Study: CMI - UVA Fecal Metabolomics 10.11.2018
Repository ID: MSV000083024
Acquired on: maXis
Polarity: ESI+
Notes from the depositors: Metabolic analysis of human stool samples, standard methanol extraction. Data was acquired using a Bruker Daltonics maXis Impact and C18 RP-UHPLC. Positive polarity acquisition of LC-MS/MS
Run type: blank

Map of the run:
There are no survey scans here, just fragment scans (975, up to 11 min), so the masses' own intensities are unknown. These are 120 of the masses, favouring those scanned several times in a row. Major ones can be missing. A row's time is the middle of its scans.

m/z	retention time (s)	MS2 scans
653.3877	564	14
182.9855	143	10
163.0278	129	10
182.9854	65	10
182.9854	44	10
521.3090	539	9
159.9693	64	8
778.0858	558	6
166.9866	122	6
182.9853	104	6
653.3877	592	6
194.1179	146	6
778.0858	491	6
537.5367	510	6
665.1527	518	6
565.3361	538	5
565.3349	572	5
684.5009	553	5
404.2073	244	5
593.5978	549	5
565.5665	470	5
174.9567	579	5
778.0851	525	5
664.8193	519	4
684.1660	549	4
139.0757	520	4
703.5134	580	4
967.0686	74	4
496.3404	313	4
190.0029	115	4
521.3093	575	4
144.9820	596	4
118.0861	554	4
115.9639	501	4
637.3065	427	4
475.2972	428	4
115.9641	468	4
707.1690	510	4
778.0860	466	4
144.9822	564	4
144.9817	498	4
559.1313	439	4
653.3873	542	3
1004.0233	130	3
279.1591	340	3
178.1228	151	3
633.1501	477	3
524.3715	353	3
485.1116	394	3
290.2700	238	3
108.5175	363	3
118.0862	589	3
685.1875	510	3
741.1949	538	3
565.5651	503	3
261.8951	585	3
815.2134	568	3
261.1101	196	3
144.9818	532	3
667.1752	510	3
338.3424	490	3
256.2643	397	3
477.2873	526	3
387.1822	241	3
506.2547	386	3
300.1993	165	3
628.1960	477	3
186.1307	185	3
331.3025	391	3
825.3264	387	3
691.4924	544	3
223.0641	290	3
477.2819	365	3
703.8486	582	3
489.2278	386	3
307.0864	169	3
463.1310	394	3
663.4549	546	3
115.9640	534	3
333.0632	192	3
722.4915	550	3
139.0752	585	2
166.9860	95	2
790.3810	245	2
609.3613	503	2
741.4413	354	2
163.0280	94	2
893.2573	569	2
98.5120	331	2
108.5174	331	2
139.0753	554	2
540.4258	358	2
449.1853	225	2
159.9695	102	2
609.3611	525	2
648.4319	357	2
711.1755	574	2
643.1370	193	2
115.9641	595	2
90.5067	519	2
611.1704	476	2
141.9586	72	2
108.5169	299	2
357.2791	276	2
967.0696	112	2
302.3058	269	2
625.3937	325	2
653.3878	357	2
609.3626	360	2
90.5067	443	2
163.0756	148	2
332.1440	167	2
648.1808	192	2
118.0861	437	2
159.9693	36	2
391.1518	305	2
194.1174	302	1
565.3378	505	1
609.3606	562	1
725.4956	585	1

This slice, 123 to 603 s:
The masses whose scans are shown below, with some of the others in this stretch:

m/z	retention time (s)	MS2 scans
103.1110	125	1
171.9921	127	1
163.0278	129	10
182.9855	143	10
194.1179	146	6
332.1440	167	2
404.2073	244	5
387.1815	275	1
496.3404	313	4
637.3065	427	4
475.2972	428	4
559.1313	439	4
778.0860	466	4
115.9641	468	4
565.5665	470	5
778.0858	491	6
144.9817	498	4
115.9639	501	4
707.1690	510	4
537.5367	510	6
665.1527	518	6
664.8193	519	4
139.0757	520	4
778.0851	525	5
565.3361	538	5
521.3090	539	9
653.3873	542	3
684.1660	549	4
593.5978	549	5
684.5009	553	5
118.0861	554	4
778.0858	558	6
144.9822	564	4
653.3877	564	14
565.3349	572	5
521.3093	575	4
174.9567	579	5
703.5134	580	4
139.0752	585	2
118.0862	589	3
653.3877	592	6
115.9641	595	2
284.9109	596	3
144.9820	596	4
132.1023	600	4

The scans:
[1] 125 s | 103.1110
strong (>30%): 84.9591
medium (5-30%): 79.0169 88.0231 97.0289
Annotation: Ion formula probably C6H15O+. Some main peaks are unassigned, so the spectrum may be mixed.

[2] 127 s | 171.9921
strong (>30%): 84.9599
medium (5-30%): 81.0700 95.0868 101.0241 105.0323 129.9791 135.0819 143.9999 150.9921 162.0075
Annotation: Not annotated.

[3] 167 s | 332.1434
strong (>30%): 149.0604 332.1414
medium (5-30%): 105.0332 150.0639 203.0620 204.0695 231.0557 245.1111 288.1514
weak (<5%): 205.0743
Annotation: C17H19FN3O3+; most likely C17H18FN3O3 as [M+H]+. No structure assigned. This scan alone may not settle the call.
Annotated peaks:
  105.0332 C7H5O+
  231.0557 C12H8FN2O2+
  288.1514 C16H19FN3O+
  332.1414 precursor

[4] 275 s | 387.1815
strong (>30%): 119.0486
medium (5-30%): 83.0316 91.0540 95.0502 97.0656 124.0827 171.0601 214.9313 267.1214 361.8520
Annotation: Ion formula probably C22H27O6+.
Annotated peaks:
  91.0540 C7H7+
  95.0502 C6H7O+
  97.0656 C6H9O+
  119.0486 C8H7O+
  267.1214 C14H19O5+
Ranked candidates for C22H26O6 [M+H]+:
  O=C(Cc1ccccc1)c1ccc2c(c1)OCCOCCOCCOCCO2: 10%
  none of these: 90%

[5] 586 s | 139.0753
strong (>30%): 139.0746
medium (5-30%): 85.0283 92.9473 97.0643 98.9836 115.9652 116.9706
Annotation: C8H11O2+; most likely C8H10O2 as [M+H]+. No structure assigned.

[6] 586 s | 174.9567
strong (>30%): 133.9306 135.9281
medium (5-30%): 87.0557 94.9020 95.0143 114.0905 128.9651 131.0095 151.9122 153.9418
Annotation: Likely inorganic or metal-containing ion.

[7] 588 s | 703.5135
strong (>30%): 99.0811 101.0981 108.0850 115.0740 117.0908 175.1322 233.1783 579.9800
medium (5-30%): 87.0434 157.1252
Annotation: Low-mass fragments fit 87.0434 C4H7O2+.

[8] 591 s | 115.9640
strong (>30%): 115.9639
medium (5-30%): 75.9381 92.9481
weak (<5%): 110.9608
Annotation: Likely inorganic or metal-containing ion. This scan alone may not settle the call.

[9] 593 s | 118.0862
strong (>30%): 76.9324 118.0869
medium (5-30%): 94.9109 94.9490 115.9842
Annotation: Ion formula probably C5H12NO2+.

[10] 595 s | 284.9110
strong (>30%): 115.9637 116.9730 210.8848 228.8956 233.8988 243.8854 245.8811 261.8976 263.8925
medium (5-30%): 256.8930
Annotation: Likely inorganic or metal-containing ion. This scan alone may not settle the call.

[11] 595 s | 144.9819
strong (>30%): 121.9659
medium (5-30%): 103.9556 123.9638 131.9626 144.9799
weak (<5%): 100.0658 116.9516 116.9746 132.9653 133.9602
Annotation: Likely inorganic or metal-containing ion.

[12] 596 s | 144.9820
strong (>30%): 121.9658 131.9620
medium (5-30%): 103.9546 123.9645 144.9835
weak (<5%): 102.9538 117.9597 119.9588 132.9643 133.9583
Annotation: Likely inorganic or metal-containing ion.

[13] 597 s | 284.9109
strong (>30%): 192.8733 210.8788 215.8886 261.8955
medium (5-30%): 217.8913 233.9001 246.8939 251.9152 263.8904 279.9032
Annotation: Likely inorganic or metal-containing ion. This scan alone may not settle the call.

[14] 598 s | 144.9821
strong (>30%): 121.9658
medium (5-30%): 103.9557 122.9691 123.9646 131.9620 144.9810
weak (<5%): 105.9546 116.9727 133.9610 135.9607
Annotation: Likely inorganic or metal-containing ion.

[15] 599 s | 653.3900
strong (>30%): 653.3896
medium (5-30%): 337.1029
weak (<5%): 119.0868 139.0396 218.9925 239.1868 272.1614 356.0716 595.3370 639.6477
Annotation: Low-mass fragments fit 119.0868 C9H11+.

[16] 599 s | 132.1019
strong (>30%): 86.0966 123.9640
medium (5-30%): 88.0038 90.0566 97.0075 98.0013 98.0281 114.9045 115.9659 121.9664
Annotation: [M+H]+ of C6H13NO2; a weak lead is Leucine, CC(C)CC(N)C(=O)O or something close to it. Some main peaks are unassigned, so the spectrum may be mixed.

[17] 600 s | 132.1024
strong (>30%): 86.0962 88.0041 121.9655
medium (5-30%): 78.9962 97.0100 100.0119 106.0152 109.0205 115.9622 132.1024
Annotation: Composition C6H14NO2+; not identified further. This scan alone may not settle the call. Some main peaks are unassigned, so the spectrum may be mixed.

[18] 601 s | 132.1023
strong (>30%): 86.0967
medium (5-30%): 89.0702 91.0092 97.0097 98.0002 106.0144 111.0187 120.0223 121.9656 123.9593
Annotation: [M+H]+ of C6H13NO2; a weak lead is Leucine, CC(C)CC(N)C(=O)O or something close to it. Class: Carboxylic acids and derivatives. This scan alone may not settle the call.
Annotated peaks:
  86.0967 C5H12N+

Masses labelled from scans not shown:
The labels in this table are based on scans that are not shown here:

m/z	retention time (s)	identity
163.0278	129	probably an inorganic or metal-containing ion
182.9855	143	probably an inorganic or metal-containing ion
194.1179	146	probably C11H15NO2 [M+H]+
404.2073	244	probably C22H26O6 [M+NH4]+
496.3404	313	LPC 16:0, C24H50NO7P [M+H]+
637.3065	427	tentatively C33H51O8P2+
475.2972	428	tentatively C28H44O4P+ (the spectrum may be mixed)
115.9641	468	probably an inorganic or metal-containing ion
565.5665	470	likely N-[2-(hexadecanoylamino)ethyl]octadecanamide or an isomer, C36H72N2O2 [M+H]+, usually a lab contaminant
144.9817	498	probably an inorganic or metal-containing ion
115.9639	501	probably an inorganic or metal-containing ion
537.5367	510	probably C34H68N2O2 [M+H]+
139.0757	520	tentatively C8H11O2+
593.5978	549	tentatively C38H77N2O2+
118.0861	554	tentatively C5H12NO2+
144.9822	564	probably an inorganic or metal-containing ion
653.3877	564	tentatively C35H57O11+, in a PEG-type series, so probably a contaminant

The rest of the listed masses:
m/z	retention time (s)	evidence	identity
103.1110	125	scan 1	tentatively C6H15O+ (the spectrum may be mixed)
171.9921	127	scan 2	unknown
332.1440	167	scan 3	probably C17H18FN3O3 [M+H]+
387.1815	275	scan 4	tentatively C22H27O6+
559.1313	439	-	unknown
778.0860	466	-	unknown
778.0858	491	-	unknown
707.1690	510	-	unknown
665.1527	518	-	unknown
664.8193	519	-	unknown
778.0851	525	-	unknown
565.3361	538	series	probably a PEG-type polymer or detergent, one of a series 44.026 Da apart in neutral mass
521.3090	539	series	probably a PEG-type polymer or detergent, one of a series 44.026 Da apart in neutral mass
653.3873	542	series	probably a PEG-type polymer or detergent, one of a series 44.026 Da apart in neutral mass
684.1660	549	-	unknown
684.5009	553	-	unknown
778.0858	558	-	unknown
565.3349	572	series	probably a PEG-type polymer or detergent, one of a series 44.026 Da apart in neutral mass
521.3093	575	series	probably a PEG-type polymer or detergent, one of a series 44.026 Da apart in neutral mass
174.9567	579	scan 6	probably an inorganic or metal-containing ion
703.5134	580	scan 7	unknown
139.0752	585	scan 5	probably C8H10O2 [M+H]+
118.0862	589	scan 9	tentatively C5H12NO2+
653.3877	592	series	probably a PEG-type polymer or detergent, one of a series 44.026 Da apart in neutral mass
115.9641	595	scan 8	probably an inorganic or metal-containing ion
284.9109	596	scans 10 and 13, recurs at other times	probably an inorganic or metal-containing ion (perhaps background, or a peak's tail)
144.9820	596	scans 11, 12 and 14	probably an inorganic or metal-containing ion
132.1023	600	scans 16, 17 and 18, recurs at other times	tentatively Leucine or an isomer, C6H13NO2 [M+H]+ (the spectrum may be mixed) (perhaps background, or a peak's tail)